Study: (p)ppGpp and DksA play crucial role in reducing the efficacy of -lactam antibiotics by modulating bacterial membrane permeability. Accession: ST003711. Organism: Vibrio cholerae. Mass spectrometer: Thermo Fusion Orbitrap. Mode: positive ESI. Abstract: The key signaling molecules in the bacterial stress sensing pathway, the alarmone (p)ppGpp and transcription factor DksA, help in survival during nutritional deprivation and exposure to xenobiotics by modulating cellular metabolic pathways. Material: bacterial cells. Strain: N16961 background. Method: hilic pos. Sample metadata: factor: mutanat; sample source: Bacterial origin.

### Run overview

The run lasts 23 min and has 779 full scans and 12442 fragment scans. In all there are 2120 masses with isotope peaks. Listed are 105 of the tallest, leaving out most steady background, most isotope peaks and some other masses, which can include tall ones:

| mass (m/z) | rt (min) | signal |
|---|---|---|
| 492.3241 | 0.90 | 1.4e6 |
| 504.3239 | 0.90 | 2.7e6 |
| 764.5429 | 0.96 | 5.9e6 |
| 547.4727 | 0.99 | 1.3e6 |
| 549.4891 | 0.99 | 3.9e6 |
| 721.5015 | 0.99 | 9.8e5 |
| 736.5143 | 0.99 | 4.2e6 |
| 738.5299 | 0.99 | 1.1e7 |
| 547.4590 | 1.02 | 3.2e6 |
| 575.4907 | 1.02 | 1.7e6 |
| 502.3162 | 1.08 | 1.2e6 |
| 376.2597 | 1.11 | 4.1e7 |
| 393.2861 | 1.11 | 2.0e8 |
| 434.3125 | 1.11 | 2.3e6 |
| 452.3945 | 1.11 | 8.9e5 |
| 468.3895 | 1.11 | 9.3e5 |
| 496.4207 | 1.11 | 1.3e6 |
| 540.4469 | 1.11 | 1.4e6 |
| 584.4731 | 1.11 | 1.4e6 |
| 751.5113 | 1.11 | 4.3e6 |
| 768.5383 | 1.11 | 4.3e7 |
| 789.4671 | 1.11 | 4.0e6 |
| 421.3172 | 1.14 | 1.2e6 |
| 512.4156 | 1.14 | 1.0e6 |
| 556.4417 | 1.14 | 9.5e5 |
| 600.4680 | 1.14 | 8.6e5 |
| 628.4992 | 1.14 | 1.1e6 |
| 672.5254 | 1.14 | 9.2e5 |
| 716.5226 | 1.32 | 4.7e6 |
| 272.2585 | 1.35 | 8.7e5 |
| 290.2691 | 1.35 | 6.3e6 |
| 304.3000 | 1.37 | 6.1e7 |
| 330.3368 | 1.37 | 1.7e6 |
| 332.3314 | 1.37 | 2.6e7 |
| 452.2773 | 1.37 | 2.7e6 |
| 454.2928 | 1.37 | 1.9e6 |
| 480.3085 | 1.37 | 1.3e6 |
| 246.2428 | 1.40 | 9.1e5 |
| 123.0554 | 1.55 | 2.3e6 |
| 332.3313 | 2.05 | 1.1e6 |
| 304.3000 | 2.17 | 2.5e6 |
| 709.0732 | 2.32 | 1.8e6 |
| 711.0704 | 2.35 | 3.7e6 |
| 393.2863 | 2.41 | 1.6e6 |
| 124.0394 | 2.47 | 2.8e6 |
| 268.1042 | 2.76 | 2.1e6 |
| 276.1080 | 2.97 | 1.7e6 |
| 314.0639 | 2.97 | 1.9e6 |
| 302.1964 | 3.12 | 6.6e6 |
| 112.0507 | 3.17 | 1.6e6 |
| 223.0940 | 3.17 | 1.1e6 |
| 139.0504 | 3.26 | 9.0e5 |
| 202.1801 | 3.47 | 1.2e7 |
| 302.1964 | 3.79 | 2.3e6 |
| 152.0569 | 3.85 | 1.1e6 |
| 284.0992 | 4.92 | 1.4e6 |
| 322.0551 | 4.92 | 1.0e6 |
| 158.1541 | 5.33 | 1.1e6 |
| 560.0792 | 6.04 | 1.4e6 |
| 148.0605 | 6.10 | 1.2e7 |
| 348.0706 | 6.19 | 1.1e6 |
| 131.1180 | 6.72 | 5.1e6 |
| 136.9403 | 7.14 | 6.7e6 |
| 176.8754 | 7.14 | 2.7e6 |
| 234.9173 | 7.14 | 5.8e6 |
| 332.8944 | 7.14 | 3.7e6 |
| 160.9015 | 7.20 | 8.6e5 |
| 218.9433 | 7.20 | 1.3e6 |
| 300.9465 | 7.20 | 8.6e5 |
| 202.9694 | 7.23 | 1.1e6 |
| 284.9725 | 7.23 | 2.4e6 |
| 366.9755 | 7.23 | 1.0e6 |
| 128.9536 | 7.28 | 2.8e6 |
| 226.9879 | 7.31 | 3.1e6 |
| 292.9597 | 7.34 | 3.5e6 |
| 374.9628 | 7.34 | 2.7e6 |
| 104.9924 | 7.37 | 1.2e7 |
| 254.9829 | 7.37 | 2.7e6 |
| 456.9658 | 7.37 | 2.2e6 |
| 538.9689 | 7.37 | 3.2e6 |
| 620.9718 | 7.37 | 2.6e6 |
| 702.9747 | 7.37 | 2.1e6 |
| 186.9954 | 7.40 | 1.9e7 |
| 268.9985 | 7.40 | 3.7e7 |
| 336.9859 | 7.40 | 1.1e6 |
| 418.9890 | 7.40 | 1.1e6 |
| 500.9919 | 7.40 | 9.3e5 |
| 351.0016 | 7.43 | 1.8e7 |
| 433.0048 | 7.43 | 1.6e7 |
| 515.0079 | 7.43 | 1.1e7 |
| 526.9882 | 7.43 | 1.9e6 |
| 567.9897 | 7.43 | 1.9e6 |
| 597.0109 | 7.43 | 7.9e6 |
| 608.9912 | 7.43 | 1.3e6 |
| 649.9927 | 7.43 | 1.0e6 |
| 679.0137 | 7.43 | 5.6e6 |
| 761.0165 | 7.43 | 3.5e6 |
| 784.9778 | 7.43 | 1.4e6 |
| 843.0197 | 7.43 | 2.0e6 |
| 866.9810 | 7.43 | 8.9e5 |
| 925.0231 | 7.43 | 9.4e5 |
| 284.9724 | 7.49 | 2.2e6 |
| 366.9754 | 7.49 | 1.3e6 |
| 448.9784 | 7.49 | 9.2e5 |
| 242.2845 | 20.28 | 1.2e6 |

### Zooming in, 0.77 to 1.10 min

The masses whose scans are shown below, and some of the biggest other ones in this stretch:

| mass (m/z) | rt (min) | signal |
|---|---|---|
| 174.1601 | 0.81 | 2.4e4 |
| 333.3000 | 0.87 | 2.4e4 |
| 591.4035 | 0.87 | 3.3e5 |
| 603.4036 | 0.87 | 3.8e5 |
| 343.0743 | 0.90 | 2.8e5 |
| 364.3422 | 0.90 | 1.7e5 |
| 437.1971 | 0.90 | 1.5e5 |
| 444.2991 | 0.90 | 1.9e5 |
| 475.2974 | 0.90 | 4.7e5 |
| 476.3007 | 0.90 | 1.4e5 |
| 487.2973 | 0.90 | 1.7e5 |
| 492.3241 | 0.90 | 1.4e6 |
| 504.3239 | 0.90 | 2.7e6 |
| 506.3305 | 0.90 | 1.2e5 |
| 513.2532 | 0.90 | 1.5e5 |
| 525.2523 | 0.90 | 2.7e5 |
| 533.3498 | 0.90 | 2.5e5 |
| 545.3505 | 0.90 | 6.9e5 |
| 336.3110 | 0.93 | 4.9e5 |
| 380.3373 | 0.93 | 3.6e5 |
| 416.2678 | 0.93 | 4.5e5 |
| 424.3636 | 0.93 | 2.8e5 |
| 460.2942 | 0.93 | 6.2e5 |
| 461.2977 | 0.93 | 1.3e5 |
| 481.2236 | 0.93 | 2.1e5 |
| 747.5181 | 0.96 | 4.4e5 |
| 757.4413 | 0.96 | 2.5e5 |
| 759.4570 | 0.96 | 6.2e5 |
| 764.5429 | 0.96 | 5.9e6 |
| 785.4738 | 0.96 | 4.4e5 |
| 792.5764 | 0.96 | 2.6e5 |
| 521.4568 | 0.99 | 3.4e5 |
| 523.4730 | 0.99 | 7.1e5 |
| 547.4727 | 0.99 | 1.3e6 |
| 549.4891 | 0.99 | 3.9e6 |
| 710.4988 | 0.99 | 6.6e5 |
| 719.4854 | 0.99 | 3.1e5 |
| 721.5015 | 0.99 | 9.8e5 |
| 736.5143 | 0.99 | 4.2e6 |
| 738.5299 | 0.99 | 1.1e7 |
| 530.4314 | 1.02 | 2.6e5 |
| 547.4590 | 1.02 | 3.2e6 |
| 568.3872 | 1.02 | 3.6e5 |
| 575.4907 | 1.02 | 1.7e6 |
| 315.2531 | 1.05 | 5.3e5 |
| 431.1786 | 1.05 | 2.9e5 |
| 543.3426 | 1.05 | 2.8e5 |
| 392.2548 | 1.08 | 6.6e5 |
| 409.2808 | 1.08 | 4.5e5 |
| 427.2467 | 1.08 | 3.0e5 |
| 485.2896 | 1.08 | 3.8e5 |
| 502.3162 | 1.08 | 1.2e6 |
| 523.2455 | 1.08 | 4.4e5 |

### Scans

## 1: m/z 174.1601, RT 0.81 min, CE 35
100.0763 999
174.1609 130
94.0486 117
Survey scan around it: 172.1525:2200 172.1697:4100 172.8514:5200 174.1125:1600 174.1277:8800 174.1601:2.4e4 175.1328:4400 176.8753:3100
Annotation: Ion C8H20N3O+, likely [M+H]+ of C8H19N3O; structure open. Class: Carboxylic acids and derivatives. This scan alone may not settle the call.
Possible structures for C8H19N3O [M+H]+ (probability):
  N-[3-(3-aminopropylamino)propyl]acetamide, CC(=O)NCCCNCCCN, p=0.13
  other, p=0.87
Peak formulas, by exact mass:
  174.1609: precursor
  100.0763: C5H10NO+ loss of C3H10N2

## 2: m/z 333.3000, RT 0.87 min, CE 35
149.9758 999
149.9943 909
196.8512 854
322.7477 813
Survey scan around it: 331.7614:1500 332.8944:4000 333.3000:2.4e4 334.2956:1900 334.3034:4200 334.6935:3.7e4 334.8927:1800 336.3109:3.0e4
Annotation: Ion formula probably C19H41O4+. This scan alone may not settle the call. Some main peaks are unassigned, so the spectrum may be mixed.

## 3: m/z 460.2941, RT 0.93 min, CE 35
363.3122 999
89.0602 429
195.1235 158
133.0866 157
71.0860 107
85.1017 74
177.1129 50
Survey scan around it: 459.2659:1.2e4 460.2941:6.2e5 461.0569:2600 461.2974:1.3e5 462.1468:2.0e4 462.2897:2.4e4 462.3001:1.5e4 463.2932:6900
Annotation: [M+NH4]+ of C20H42O8S; probably CCCCCCCCCCCCOCCOCCOCCOCCOS(=O)(=O)O or a near isomer.
Peak formulas, by exact mass:
  363.3122: C20H43O5+ loss of H3NO3S
  195.1235: C8H19O5+
  177.1129: C8H17O4+
  133.0866: C6H13O3+
  89.0602: C4H9O2+
  85.1017: C6H13+
  71.0860: C5H11+

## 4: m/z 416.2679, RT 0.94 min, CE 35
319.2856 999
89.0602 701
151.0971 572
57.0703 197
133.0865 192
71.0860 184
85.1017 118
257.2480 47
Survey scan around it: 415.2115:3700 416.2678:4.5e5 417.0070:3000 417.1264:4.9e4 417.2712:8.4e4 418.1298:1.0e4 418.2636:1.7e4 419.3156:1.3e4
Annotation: Tentatively 2-[2-(2-dodecoxyethoxy)ethoxy]ethyl hydrogen sulfate, CCCCCCCCCCCCOCCOCCOCCOS(=O)(=O)O or a related isomer (C18H38O7S, [M+NH4]+).
Peak formulas, by exact mass:
  319.2856: C18H39O4+ loss of H3NO3S
  257.2480: C16H33O2+
  151.0971: C6H15O4+
  133.0865: C6H13O3+
  89.0602: C4H9O2+
  85.1017: C6H13+
  71.0860: C5H11+
  57.0703: C4H9+

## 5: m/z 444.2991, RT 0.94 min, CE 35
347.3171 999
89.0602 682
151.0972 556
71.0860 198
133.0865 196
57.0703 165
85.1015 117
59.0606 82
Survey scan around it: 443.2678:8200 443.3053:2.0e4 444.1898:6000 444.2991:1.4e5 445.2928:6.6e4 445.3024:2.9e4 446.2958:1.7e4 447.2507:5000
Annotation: Tentatively 2-[2-(2-tetradecoxyethoxy)ethoxy]ethyl hydrogen sulfate, CCCCCCCCCCCCCCOCCOCCOCCOS(=O)(=O)O or a related isomer (C20H42O7S, [M+NH4]+).
Peak formulas, by exact mass:
  347.3171: C20H43O4+ loss of H3NO3S
  151.0972: C6H15O4+
  133.0865: C6H13O3+
  89.0602: C4H9O2+
  85.1015: C6H13+
  71.0860: C5H11+
  57.0703: C4H9+

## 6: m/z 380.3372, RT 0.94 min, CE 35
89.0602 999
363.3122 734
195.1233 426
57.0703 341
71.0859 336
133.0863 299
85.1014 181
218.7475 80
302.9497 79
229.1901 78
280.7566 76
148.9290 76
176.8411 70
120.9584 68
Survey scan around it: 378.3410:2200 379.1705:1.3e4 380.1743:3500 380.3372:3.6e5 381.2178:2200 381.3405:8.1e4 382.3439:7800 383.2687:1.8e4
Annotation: [M+NH4]+ of C20H42O5; probably 3,6,9,12-Tetraoxatetracosan-1-ol, CCCCCCCCCCCCOCCOCCOCCOCCO or a near isomer. Class: Organooxygen compounds.
Peak formulas, by exact mass:
  363.3122: C20H43O5+ loss of NH3
  195.1233: C8H19O5+
  85.1014: C6H13+
  71.0859: C5H11+
  57.0703: C4H9+

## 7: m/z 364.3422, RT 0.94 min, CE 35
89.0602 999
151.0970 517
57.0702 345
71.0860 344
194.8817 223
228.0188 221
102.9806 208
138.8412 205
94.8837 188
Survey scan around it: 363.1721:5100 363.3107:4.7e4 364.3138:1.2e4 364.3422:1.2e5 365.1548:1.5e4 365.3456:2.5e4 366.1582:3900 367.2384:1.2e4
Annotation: Tentatively 2-[2-(2-tetradecoxyethoxy)ethoxy]ethanol, CCCCCCCCCCCCCCOCCOCCOCCO or a related isomer (C20H42O4, [M+NH4]+).
Peak formulas, by exact mass:
  151.0970: C6H15O4+
  71.0860: C5H11+
  57.0702: C4H9+

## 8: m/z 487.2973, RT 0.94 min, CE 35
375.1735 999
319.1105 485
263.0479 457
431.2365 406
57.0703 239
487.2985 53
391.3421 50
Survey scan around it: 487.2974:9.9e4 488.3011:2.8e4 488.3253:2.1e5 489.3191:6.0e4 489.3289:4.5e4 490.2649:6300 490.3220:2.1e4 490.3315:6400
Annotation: Tentatively CC(C)(C)c1cc2c(c(C(C)(C)C)c1)OP(=O)(O)Oc1c(cc(C(C)(C)C)cc1C(C)(C)C)C2 (C29H43O4P, [M+H]+).
Possible structures for C29H43O4P [M+H]+ (probability):
  CC(C)(C)c1cc2c(c(C(C)(C)C)c1)OP(=O)(O)Oc1c(cc(C(C)(C)C)cc1C(C)(C)C)C2, p=0.53
  CC(C)(C)c1ccc2c(C(C)(C)C)c1Cc1c(C(C)(C)C)ccc(c1C(C)(C)C)OP(=O)(O)O2, p=0.04
  COP1(=O)Oc2c(cc(C(C)(C)C)cc2C(C)(C)C)-c2cc(C(C)(C)C)cc(C(C)(C)C)c2O1, p=0.04
  CC(C)(C)c1cc2c(c(C(C)(C)C)c1)Cc1c(cc(C(C)(C)C)cc1C(C)(C)C)OP(=O)(O)O2, p=0.04
  other, p=0.35
Peak formulas, by exact mass:
  487.2985: precursor
  431.2365: C25H36O4P+ loss of C4H8
  375.1735: C21H28O4P+
  319.1105: C17H20O4P+
  263.0479: C13H12O4P+
  57.0703: C4H9+

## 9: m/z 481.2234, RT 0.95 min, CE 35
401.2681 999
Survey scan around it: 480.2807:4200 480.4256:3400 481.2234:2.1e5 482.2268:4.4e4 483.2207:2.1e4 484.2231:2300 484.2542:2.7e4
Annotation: Comes out with scan 3, and together they fit one molecule, C20H42O8S, as [M+NH4]+ there and [M+K]+ here. [M+K]+ of C20H42O8S; probably CCCCCCCCCCCCOCCOCCOCCOCCOS(=O)(=O)O or a near isomer. This ion alone may not settle the call.
Peak formulas, by exact mass:
  401.2681: C20H42KO5+ loss of SO3

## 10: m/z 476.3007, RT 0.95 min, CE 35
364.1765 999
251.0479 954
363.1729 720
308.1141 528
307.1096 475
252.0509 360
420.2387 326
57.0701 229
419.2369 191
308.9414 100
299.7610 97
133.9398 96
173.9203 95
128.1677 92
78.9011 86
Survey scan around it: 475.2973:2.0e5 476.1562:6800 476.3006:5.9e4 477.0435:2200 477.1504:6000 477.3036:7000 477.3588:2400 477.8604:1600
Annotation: The ion is C28H44O4P+. The selected precursor is its M+1 isotope peak.

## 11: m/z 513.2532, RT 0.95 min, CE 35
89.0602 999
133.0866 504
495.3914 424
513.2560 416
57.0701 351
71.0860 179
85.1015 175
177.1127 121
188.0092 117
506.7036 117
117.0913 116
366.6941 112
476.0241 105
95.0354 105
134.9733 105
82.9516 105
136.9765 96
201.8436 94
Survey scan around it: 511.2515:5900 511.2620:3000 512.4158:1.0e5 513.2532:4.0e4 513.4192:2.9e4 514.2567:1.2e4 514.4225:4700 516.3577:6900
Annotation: The ion is C28H43KO4P+. This ion alone may not settle the call.

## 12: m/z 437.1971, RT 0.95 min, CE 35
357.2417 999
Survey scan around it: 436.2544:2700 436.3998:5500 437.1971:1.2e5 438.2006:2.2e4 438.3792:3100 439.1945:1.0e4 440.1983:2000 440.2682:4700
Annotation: Appears at about the same time as scan 4, and together they fit one molecule, C18H38O7S, as [M+NH4]+ there and [M+K]+ here. Tentatively 2-[2-(2-dodecoxyethoxy)ethoxy]ethyl hydrogen sulfate, CCCCCCCCCCCCOCCOCCOCCOS(=O)(=O)O or a related isomer (C18H38O7S, [M+K]+). This ion alone may not settle the call.
Peak formulas, by exact mass:
  357.2417: C18H38KO4+ loss of SO3

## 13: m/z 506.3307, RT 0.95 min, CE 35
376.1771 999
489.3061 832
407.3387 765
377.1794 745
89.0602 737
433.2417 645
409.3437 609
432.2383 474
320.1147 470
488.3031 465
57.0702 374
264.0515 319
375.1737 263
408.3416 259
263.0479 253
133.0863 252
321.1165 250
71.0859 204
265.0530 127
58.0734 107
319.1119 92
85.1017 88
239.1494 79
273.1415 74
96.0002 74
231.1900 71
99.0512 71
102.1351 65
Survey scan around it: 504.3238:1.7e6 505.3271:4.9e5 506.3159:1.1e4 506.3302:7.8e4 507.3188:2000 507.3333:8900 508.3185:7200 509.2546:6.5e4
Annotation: Ion formula probably C29H47NO4P+. The selected precursor is its M+2 isotope peak.

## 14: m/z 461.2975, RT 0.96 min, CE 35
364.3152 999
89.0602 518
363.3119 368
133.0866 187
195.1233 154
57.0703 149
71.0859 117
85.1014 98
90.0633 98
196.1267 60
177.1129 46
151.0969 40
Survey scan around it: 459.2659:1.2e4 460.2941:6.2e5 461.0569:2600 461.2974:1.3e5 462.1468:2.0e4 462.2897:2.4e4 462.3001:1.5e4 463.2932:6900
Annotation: The ion is C20H46NO8S+. The selected precursor is its M+1 isotope peak.

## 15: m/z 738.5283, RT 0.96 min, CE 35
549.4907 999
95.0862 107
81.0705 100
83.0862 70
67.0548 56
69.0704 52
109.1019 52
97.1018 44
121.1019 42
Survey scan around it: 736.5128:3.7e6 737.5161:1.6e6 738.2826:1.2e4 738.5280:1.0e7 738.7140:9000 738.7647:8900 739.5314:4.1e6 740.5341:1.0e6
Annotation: Lipid: PG 32:1 (C38H73O10P, [M+NH4]+).
Peak formulas, by exact mass:
  549.4907: C35H65O4+
  121.1019: C9H13+
  109.1019: C8H13+
  97.1018: C7H13+
  95.0862: C7H11+
  83.0862: C6H11+
  81.0705: C6H9+
  69.0704: C5H9+
  67.0548: C5H7+

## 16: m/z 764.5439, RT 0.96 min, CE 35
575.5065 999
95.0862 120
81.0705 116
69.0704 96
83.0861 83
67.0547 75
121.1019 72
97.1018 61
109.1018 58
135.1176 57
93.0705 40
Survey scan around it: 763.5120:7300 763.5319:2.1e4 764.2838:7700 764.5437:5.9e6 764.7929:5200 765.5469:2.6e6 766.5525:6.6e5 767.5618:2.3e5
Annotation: phosphatidylglycerol (or its isomer BMP); PG 34:2; C40H75O10P; [M+NH4]+.
Peak formulas, by exact mass:
  575.5065: C37H67O4+
  135.1176: C10H15+
  121.1019: C9H13+
  109.1018: C8H13+
  97.1018: C7H13+
  95.0862: C7H11+
  93.0705: C7H9+
  83.0861: C6H11+
  81.0705: C6H9+
  69.0704: C5H9+
  67.0547: C5H7+

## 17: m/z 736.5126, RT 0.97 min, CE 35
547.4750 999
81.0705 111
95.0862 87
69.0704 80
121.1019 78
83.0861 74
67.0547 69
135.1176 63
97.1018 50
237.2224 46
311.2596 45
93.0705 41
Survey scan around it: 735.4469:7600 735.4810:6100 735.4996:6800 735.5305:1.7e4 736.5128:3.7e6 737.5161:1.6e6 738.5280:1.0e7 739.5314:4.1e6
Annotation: phosphatidylglycerol (or its isomer BMP); PG 32:2; C38H71O10P; [M+NH4]+.
Peak formulas, by exact mass:
  547.4750: C35H63O4+
  311.2596: C19H35O3+
  237.2224: C16H29O+
  135.1176: C10H15+
  121.1019: C9H13+
  97.1018: C7H13+
  95.0862: C7H11+
  93.0705: C7H9+
  83.0861: C6H11+
  81.0705: C6H9+
  69.0704: C5H9+
  67.0547: C5H7+

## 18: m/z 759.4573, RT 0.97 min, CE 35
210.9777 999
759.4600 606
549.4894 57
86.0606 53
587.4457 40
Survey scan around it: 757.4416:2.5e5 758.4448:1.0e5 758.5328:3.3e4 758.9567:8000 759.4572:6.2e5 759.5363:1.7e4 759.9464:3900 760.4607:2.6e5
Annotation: Comes out with scan 15, and the two masses fit one molecule, C38H73O10P, as [M+NH4]+ there and [M+K]+ here. That would make the ion C38H73KO10P+.
Peak formulas, by exact mass:
  759.4600: precursor
  549.4894: C35H65O4+
  210.9777: C3H9KO6P+

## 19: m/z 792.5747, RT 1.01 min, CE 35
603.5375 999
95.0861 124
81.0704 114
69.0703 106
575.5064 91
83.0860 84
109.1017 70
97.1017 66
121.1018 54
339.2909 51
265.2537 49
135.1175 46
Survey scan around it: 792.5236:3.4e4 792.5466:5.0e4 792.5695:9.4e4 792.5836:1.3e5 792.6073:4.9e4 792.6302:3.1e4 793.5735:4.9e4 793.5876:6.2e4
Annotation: Ion C42H83NO10P+, likely [M+NH4]+ of C42H79O10P; structure open.
Peak formulas, by exact mass:
  603.5375: C39H71O4+
  575.5064: C37H67O4+
  339.2909: C21H39O3+
  265.2537: C18H33O+
  135.1175: C10H15+
  121.1018: C9H13+
  109.1017: C8H13+
  97.1017: C7H13+
  95.0861: C7H11+
  83.0860: C6H11+
  81.0704: C6H9+
  69.0703: C5H9+

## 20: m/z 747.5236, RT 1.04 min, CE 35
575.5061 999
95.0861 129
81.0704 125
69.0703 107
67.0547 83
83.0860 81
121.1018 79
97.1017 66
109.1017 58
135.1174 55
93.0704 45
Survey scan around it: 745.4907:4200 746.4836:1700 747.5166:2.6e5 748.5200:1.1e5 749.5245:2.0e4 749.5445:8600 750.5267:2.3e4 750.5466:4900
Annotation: Elutes with scan 16, and the two masses fit one molecule, C40H75O10P, as [M+NH4]+ there and [M+H]+ here. From this scan alone: Ranked ion formulas (unconfirmed): C40H75O12+ 0.30.

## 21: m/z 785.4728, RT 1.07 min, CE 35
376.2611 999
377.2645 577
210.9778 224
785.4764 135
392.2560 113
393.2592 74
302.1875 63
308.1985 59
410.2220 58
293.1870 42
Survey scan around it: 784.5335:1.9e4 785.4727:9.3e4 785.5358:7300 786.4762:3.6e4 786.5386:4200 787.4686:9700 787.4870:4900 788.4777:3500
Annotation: Comes out with scan 16, and together they fit one molecule, C40H75O10P, as [M+NH4]+ there and [M+K]+ here. So this ion is probably C40H75KO10P+.
Peak formulas, by exact mass:
  785.4764: precursor
  393.2592: C30H33+
  376.2611: C23H36O4+•
  210.9778: C3H9KO6P+

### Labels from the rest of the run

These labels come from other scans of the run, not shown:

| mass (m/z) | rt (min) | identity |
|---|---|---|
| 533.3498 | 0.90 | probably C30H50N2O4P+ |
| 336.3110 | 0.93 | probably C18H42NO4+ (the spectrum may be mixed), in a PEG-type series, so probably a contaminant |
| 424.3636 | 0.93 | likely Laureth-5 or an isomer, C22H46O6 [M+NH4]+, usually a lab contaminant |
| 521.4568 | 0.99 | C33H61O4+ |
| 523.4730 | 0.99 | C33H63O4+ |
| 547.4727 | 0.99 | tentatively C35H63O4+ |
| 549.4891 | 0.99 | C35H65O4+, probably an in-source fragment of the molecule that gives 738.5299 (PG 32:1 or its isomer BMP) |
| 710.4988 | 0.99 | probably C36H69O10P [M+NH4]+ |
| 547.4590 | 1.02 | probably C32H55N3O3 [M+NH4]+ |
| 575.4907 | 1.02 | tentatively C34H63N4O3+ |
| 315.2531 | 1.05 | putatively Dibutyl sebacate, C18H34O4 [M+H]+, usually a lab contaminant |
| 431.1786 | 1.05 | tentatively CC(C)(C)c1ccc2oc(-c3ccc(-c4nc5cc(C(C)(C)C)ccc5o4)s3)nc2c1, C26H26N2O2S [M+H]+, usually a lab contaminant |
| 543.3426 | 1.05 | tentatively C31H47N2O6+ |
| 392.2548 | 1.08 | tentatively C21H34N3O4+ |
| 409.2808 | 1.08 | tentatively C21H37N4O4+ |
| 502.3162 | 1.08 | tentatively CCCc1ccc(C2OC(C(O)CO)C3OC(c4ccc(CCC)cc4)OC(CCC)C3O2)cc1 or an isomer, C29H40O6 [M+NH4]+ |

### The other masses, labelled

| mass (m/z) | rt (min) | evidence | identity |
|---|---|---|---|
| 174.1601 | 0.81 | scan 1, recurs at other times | probably C8H19N3O [M+H]+ (perhaps background, or a peak's tail) |
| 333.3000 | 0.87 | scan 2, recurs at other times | tentatively C19H41O4+ (the spectrum may be mixed) (perhaps background, or a peak's tail) |
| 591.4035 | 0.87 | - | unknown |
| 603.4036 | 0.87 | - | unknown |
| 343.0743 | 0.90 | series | probably an ethoxylated polymer, in a series 44.026 Da apart in neutral mass |
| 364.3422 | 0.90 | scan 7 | tentatively 2-[2-(2-tetradecoxyethoxy)ethoxy]ethanol or an isomer, C20H42O4 [M+NH4]+, usually a lab contaminant |
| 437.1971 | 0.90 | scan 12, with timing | probably [M+K]+ of the molecule that gives 416.2678 (C18H38O7S), usually a lab contaminant |
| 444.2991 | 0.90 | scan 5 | tentatively 2-[2-(2-tetradecoxyethoxy)ethoxy]ethyl hydrogen sulfate or an isomer, C20H42O7S [M+NH4]+, usually a lab contaminant |
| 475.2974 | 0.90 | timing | probably [M+H]+ of the molecule that gives 513.2532 (C28H43O4P) |
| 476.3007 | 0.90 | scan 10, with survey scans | probably an isotope peak of 475.2974 |
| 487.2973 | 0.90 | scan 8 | tentatively CC(C)(C)c1cc2c(c(C(C)(C)C)c1)OP(=O)(O)Oc1c(cc(C(C)(C)C)cc1C(C)(C)C)C2, C29H43O4P [M+H]+, usually a lab contaminant |
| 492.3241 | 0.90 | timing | probably [M+NH4]+ of the molecule that gives 513.2532 (C28H43O4P) |
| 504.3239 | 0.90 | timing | probably [M+NH4]+ of the molecule that gives 487.2973 (C29H43O4P), usually a lab contaminant |
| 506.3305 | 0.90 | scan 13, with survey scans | probably an isotope peak of 504.3239 |
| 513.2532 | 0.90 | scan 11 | probably C28H43KO4P+, which with 475.2974 and 492.3241 fits [M+K]+ of C28H43O4P |
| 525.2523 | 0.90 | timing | probably [M+K]+ of the molecule that gives 487.2973 (C29H43O4P), usually a lab contaminant |
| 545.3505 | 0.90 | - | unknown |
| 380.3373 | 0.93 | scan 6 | likely 3,6,9,12-Tetraoxatetracosan-1-ol or an isomer, C20H42O5 [M+NH4]+, usually a lab contaminant |
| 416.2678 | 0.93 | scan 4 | tentatively 2-[2-(2-dodecoxyethoxy)ethoxy]ethyl hydrogen sulfate or an isomer, C18H38O7S [M+NH4]+, usually a lab contaminant |
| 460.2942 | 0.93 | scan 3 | likely CCCCCCCCCCCCOCCOCCOCCOCCOS(=O)(=O)O or an isomer, C20H42O8S [M+NH4]+, usually a lab contaminant |
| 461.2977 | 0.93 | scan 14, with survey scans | probably an isotope peak of 460.2942 |
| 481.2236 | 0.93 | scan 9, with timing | probably [M+K]+ of the molecule that gives 460.2942 (likely CCCCCCCCCCCCOCCOCCOCCOCCOS(=O)(=O)O or an isomer), usually a lab contaminant |
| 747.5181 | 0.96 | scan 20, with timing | probably [M+H]+ of the molecule that gives 764.5429 (PG 34:2 or its isomer BMP) |
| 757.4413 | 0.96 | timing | probably [M+K]+ of the molecule that gives 736.5143 (PG 32:2 or its isomer BMP) |
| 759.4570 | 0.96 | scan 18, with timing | probably [M+K]+ of the molecule that gives 738.5299 (PG 32:1 or its isomer BMP) |
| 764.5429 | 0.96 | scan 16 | PG 34:2 or its isomer BMP, C40H75O10P [M+NH4]+ |
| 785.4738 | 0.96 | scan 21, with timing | probably [M+K]+ of the molecule that gives 764.5429 (PG 34:2 or its isomer BMP) |
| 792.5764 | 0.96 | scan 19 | probably C42H79O10P [M+NH4]+ |
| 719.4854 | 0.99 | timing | probably [M+H]+ of the molecule that gives 736.5143 (PG 32:2 or its isomer BMP) |
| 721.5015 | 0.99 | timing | probably [M+H]+ of the molecule that gives 738.5299 (PG 32:1 or its isomer BMP) |
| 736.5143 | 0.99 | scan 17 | PG 32:2 or its isomer BMP, C38H71O10P [M+NH4]+ |
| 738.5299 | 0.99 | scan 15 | PG 32:1 or its isomer BMP, C38H73O10P [M+NH4]+ |
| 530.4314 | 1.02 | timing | probably [M+H]+ of the molecule that gives 547.4590 (C32H55N3O3) |
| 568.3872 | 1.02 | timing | probably [M+K]+ of the molecule that gives 547.4590 (C32H55N3O3) |
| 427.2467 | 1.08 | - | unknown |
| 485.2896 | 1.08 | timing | probably [M+H]+ of the molecule that gives 502.3162 (C29H40O6) |
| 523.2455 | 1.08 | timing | probably [M+K]+ of the molecule that gives 502.3162 (C29H40O6) |

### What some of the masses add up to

- At 0.90 min, 3 masses probably come from one molecule, tentatively CC(C)(C)c1cc2c(c(C(C)(C)C)c1)OP(=O)(O)Oc1c(cc(C(C)(C)C)cc1C(C)(C)C)C2 (C29H43O4P), usually a lab contaminant: 487.2973 [M+H]+, 504.3239 [M+NH4]+ and 525.2523 [M+K]+.
- At 0.90 min, 3 masses probably come from one molecule, C28H43O4P: 513.2532 [M+K]+, 475.2974 [M+H]+ and 492.3241 [M+NH4]+.
- At 0.93 min, 2 masses probably come from one molecule, likely CCCCCCCCCCCCOCCOCCOCCOCCOS(=O)(=O)O or an isomer (C20H42O8S), usually a lab contaminant: 460.2942 [M+NH4]+ and 481.2236 [M+K]+.
- At 0.93 min, 2 masses probably come from one molecule, tentatively 2-[2-(2-dodecoxyethoxy)ethoxy]ethyl hydrogen sulfate or an isomer (C18H38O7S), usually a lab contaminant: 416.2678 [M+NH4]+ and 437.1971 [M+K]+.
- At 0.96 min, 3 masses probably come from one molecule, PG 34:2 or its isomer BMP (C40H75O10P): 764.5429 [M+NH4]+, 747.5181 [M+H]+ and 785.4738 [M+K]+.
- At 0.99 min, 4 masses probably come from one molecule, PG 32:1 or its isomer BMP (C38H73O10P): 738.5299 [M+NH4]+, 721.5015 [M+H]+, 759.4570 [M+K]+ and 549.4891 fragment.
- At 0.99 min, 3 masses probably come from one molecule, PG 32:2 or its isomer BMP (C38H71O10P): 736.5143 [M+NH4]+, 719.4854 [M+H]+ and 757.4413 [M+K]+.
- At 1.02 min, 3 masses probably come from one molecule, C32H55N3O3: 547.4590 [M+NH4]+, 530.4314 [M+H]+ and 568.3872 [M+K]+.
- At 1.08 min, 3 masses probably come from one molecule, tentatively CCCc1ccc(C2OC(C(O)CO)C3OC(c4ccc(CCC)cc4)OC(CCC)C3O2)cc1 or an isomer (C29H40O6): 502.3162 [M+NH4]+, 485.2896 [M+H]+ and 523.2455 [M+K]+.